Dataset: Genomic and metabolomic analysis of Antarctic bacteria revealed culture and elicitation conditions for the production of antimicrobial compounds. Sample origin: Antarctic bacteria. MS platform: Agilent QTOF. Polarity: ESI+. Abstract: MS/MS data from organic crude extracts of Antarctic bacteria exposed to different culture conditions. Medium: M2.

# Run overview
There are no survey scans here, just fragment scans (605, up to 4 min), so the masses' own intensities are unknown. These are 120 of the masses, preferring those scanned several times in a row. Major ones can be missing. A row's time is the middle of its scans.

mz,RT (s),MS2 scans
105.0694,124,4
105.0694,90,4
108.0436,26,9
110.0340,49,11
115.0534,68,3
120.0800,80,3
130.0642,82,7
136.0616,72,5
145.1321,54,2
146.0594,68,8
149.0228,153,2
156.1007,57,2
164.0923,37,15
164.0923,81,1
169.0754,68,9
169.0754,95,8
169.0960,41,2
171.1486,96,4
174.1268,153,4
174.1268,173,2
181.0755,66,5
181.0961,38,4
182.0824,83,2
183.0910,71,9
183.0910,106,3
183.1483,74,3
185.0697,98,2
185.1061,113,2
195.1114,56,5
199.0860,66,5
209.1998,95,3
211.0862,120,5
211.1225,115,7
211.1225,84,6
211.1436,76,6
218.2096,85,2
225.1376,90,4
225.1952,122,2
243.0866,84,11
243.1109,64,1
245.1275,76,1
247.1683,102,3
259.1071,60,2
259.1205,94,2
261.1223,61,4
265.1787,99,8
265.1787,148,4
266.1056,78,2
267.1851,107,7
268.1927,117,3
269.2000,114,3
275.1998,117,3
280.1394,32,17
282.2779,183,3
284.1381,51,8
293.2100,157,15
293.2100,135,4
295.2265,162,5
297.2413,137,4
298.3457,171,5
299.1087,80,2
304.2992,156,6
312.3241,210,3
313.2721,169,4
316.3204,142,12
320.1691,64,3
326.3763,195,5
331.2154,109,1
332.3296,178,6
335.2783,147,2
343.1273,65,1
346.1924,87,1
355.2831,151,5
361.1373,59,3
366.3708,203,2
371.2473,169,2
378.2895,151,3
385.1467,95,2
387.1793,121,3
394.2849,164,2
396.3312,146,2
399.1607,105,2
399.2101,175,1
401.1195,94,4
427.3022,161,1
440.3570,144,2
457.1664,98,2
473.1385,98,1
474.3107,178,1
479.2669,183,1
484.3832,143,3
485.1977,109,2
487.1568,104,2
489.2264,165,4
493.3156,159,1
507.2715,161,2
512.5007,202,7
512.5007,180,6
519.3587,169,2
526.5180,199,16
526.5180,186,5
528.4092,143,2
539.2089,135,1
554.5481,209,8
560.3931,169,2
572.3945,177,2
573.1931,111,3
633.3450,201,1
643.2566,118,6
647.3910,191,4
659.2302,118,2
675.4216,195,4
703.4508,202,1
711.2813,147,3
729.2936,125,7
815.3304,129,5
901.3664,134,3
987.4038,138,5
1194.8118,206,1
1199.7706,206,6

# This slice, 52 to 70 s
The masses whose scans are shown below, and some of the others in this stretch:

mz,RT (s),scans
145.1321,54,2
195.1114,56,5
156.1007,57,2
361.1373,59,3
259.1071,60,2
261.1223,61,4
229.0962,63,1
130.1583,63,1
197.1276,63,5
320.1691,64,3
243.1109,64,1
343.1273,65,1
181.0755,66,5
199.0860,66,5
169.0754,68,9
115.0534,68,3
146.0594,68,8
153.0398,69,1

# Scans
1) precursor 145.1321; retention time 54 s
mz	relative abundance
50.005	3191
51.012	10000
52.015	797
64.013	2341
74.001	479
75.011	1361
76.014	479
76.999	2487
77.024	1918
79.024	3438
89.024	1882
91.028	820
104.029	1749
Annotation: Tentative composition C7H17N2O+. This scan alone may not settle the call. Much of the strong signal is not assigned to this ion.

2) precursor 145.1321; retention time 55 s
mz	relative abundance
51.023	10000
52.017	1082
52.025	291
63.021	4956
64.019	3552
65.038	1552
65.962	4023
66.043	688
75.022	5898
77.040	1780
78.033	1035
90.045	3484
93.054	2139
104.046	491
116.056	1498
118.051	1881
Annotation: Formula: undetermined. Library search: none.

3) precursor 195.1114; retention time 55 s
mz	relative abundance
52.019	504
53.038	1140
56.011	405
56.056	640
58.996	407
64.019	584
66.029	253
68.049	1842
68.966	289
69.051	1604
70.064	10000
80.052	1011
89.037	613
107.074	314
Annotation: [M+H]+ of C10H14N2O2; probably O=C1C2CCCN2C(=O)C2CCCN12 or a near isomer. Estimated probability 0.71.
Peak assignments:
52.019 C3H2N+
53.038 C4H5+
64.019 C4H2N+
68.049 C4H6N+
70.064 C4H8N+
89.037 C7H5+

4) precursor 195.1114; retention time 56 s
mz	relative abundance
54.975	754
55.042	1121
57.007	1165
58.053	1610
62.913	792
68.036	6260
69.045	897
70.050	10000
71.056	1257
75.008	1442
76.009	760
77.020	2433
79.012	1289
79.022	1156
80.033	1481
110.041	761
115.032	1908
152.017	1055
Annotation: Tentative composition C10H15N2O2+. This scan alone may not settle the call. Much of the strong signal is not assigned to this ion.

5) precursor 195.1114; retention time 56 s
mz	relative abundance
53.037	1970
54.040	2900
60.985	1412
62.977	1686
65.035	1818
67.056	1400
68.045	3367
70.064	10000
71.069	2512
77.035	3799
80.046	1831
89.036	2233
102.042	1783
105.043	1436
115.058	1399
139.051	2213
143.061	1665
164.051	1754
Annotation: Ion formula C10H15N2O2+; adduct and structure open. This scan alone may not settle the call. Estimated probability 0.98.
Peak assignments:
53.037 C4H5+
67.056 C5H7+
70.064 C4H8N+
143.061 C9H7N2+

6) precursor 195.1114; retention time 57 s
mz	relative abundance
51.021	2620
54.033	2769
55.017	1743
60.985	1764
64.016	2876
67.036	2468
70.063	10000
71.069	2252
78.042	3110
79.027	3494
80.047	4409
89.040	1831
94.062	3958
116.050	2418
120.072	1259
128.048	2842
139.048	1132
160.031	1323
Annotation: Ion formula C10H15N2O2+; adduct and structure open. This scan alone may not settle the call. Much of the strong signal is not assigned to this ion.

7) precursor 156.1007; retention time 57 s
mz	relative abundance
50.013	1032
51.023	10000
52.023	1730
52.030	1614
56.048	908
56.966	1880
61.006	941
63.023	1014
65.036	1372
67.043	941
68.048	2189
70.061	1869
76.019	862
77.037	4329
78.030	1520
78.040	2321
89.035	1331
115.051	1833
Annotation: C8H14NO2+; most likely C8H13NO2 as [M+H]+. No structure assigned. Estimated probability 0.83.
Peak assignments:
51.023 C4H3+
56.048 C3H6N+
63.023 C5H3+
68.048 C4H6N+
77.037 C6H5+

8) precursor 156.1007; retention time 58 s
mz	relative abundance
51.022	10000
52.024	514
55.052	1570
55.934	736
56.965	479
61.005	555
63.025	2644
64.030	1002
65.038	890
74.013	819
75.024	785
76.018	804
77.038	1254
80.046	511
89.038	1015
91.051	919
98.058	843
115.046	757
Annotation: Tentative composition C8H14NO2+. This scan alone may not settle the call. Estimated probability 0.82.
Peak assignments:
51.022 C4H3+
65.038 C5H5+
77.038 C6H5+
89.038 C7H5+

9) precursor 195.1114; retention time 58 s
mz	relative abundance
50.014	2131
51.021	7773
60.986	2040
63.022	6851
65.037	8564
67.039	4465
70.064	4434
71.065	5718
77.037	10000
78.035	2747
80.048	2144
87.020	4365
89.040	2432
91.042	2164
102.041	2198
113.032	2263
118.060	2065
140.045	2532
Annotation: Tentative composition C10H15N2O2+. Estimated probability 0.53.
Peak assignments:
63.022 C5H3+
65.037 C5H5+
70.064 C4H8N+
77.037 C6H5+
80.048 C5H6N+
87.020 C2H3N2O2+
89.040 C7H5+

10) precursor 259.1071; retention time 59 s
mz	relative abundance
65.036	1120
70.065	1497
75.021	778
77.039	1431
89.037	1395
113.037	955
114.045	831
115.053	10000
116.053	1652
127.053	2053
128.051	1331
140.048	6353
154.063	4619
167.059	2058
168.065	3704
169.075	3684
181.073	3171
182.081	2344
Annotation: C14H15N2O3+; most likely C14H14N2O3 as [M+H]+. No structure assigned. Estimated probability 0.80.
Peak assignments:
70.065 C4H8N+
77.039 C6H5+
89.037 C7H5+
113.037 C9H5+
115.053 C9H7+
127.053 C10H7+
128.051 C9H6N+
140.048 C10H6N+
154.063 C11H8N+
167.059 C11H7N2+
168.065 C8H10NO3+
169.075 C11H9N2+
182.081 C9H12NO3+

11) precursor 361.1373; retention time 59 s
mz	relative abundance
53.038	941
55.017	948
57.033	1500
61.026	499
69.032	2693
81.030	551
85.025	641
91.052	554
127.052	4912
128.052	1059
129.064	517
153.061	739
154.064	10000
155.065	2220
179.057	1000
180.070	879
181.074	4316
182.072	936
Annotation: Neutral losses: C6H12O6 to 181.074. By mass alone: 57.033 C3H5O+, 55.017 C3H3O+. Formula: undetermined. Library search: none.

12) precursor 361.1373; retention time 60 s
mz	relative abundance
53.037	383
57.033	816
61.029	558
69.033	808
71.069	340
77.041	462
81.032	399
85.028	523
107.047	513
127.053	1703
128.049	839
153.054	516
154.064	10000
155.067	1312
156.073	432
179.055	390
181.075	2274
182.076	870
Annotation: Neutral losses: C6H12O6 to 181.075. Formula candidates: C18H21N2O6+ 0.50. Top candidate: [M+H]+ of C18H20N2O6. If C18H21N2O6+: fragments: 181.075 C12H9N2+, 154.064 C11H8N+, 153.054 C8H9O3+, 128.049 C9H6N+, 127.053 C10H7+, 85.028 C4H5O2+, 69.033 C4H5O+, 61.029 C2H5O2+, 57.033 C3H5O+. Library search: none.

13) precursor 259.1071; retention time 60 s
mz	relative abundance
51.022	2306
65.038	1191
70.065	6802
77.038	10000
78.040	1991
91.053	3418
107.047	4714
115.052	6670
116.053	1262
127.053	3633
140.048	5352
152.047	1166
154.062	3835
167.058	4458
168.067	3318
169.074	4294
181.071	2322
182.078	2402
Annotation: C14H15N2O3+; most likely C14H14N2O3 as [M+H]+. No structure assigned. Estimated probability 0.81.
Peak assignments:
51.022 C4H3+
65.038 C5H5+
70.065 C4H8N+
77.038 C6H5+
91.053 C7H7+
107.047 C7H7O+
115.052 C9H7+
127.053 C10H7+
140.048 C10H6N+
168.067 C8H10NO3+

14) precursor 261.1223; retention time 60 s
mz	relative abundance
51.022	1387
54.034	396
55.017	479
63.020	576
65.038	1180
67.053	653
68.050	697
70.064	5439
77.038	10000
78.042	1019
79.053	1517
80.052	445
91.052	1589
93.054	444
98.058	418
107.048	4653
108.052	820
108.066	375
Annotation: [M+H]+ of C14H16N2O3; probably cyclo(tyrosyl-prolyl), O=C1NC(Cc2ccc(O)cc2)C(=O)N2CCCC12 or a near isomer. Estimated probability 0.90. Likely class: Carboxylic acids and derivatives.
Peak assignments:
51.022 C4H3+
55.017 C3H3O+
65.038 C5H5+
67.053 C5H7+
68.050 C4H6N+
70.064 C4H8N+
77.038 C6H5+
79.053 C6H7+
98.058 C5H8NO+
107.048 C7H7O+

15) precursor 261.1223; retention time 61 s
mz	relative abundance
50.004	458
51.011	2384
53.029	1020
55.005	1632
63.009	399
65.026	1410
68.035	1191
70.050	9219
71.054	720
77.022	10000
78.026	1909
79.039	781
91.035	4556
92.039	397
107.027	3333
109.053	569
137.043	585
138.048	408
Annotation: Ion formula C14H17N2O3+; adduct and structure open. This scan alone may not settle the call.

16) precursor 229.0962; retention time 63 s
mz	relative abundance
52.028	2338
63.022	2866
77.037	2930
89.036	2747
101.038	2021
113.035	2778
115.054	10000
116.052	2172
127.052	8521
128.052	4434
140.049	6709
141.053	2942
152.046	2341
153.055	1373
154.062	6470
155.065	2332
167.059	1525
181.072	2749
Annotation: Tentative composition C13H13N2O2+. This ion alone may not settle the call. Estimated probability 0.78.
Peak assignments:
63.022 C5H3+
77.037 C6H5+
89.036 C2H5N2O2+
101.038 C8H5+
113.035 C4H5N2O2+
115.054 C9H7+
127.052 C10H7+
140.049 C10H6N+
167.059 C11H7N2+

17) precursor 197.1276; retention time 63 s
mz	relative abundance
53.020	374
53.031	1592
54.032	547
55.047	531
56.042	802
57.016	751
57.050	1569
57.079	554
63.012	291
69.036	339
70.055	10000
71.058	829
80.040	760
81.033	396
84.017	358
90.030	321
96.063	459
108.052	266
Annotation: Tentative composition C10H17N2O2+. This scan alone may not settle the call. Much of the strong signal is not assigned to this ion.

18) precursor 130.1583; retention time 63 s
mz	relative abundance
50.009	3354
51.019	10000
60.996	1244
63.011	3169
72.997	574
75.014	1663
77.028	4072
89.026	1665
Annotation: Tentative composition C8H20N+. Much of the strong signal is not assigned to this ion.

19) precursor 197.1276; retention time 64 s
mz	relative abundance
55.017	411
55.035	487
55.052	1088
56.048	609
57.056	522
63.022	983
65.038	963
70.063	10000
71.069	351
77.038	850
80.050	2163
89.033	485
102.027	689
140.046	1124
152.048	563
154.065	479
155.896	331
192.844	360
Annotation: Tentative composition C10H17N2O2+. Estimated probability 0.65.
Peak assignments:
55.017 C3H3O+
56.048 C3H6N+
63.022 C5H3+
65.038 C5H5+
70.063 C4H8N+
77.038 C6H5+
80.050 C5H6N+
89.033 C2H5N2O2+

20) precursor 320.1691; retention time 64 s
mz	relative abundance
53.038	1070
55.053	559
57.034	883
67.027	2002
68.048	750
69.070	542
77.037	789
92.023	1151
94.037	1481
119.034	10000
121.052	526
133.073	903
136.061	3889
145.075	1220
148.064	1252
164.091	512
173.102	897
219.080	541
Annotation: C15H22N5O3+; most likely C15H21N5O3 as [M+H]+. No structure assigned. Estimated probability 0.73.
Peak assignments:
53.038 C4H5+
55.053 C4H7+
57.034 C3H5O+
67.027 C3H3N2+
68.048 C4H6N+
69.070 C5H9+
77.037 C6H5+
92.023 C4H2N3+
119.034 C5H3N4+
136.061 C5H6N5+
145.075 C9H9N2+
164.091 C7H10N5+
173.102 C6H13N4O2+
Chance of each structure for C15H21N5O3 [M+H]+:
CC(C)=CCNc1ncnc2c1ncn2C1CC(O)C(CO)O1 0.06
OCC1OC(n2cnc3c(NC4CCCC4)ncnc32)CC1O 0.06
other 0.88

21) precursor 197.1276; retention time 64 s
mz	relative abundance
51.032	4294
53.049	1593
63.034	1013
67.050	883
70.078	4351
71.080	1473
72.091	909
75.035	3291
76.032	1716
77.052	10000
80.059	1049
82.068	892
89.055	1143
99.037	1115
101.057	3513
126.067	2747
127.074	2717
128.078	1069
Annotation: Tentative composition C10H17N2O2+. This scan alone may not settle the call. Much of the strong signal is not assigned to this ion.

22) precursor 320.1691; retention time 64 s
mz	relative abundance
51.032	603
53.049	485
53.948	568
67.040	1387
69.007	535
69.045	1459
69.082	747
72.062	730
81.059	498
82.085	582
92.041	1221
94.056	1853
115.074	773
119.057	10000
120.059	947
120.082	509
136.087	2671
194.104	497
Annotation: Tentative composition C15H22N5O3+. This scan alone may not settle the call. Estimated probability 0.72.
Peak assignments:
69.007 C2HN2O+
69.045 C3H5N2+
115.074 C6H11O2+
136.087 C7H10N3+

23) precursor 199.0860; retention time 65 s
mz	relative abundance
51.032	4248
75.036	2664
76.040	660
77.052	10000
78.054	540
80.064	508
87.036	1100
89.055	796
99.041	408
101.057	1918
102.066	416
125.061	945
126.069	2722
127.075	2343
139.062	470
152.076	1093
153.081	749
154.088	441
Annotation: Ion formula C12H11N2O+; adduct and structure open. This scan alone may not settle the call. Much of the strong signal is not assigned to this ion.

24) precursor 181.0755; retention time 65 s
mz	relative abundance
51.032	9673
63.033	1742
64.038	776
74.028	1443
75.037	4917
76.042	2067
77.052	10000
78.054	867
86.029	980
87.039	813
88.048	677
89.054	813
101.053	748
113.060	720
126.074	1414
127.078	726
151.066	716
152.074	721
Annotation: Ion formula C12H9N2+; adduct and structure open. This scan alone may not settle the call. Much of the strong signal is not assigned to this ion.

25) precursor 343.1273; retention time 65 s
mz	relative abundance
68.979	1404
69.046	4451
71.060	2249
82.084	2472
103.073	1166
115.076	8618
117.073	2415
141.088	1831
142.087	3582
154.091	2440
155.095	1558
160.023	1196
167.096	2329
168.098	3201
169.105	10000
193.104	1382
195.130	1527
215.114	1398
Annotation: Neutral losses: C6H8O6 to 167.096. By mass alone: 142.087 C7H12NO2+, 71.060 C3H7N2+, 69.046 C3H5N2+. Formula: undetermined. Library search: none.

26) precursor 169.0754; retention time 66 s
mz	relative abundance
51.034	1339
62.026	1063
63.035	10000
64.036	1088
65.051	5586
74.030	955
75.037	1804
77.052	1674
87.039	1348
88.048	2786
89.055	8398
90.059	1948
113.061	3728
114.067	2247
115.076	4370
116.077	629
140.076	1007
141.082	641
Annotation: Ion formula C11H9N2+; adduct and structure open. This scan alone may not settle the call. Much of the strong signal is not assigned to this ion.

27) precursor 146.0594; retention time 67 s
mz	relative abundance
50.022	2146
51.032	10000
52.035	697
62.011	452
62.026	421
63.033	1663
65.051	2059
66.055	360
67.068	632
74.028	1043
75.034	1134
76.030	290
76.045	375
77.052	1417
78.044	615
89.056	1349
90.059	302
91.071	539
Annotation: Ion formula C9H8NO+; adduct and structure open. This scan alone may not settle the call. Much of the strong signal is not assigned to this ion.

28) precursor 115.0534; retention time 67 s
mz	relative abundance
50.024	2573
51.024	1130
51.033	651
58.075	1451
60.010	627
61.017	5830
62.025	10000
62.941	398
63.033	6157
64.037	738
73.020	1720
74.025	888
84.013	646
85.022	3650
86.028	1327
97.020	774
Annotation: Tentative composition C9H7+. May be an in-source fragment. Much of the strong signal is not assigned to this ion.

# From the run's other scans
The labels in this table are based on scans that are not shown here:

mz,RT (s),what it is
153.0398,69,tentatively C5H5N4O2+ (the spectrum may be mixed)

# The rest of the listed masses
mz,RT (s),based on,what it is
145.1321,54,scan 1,tentatively C7H17N2O+ (the spectrum may be mixed)
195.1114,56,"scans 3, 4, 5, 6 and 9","likely O=C1C2CCCN2C(=O)C2CCCN12 or an isomer, C10H14N2O2 [M+H]+"
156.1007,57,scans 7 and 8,probably C8H13NO2 [M+H]+
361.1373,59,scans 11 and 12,unlabelled
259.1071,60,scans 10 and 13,probably C14H14N2O3 [M+H]+
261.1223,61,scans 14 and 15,"likely cyclo(tyrosyl-prolyl) or an isomer, C14H16N2O3 [M+H]+"
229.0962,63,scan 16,tentatively C13H13N2O2+
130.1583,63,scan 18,tentatively C8H20N+ (the spectrum may be mixed)
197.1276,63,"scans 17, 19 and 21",tentatively C10H17N2O2+ (the spectrum may be mixed)
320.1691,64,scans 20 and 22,probably C15H21N5O3 [M+H]+
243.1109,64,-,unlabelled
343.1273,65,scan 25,unlabelled
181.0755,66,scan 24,probably C12H9N2+ (the spectrum may be mixed)
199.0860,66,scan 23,probably C12H11N2O+ (the spectrum may be mixed)
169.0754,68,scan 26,probably C11H9N2+ (the spectrum may be mixed)
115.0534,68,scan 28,tentatively C9H7+ (the spectrum may be mixed)
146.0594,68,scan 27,probably C9H8NO+ (the spectrum may be mixed)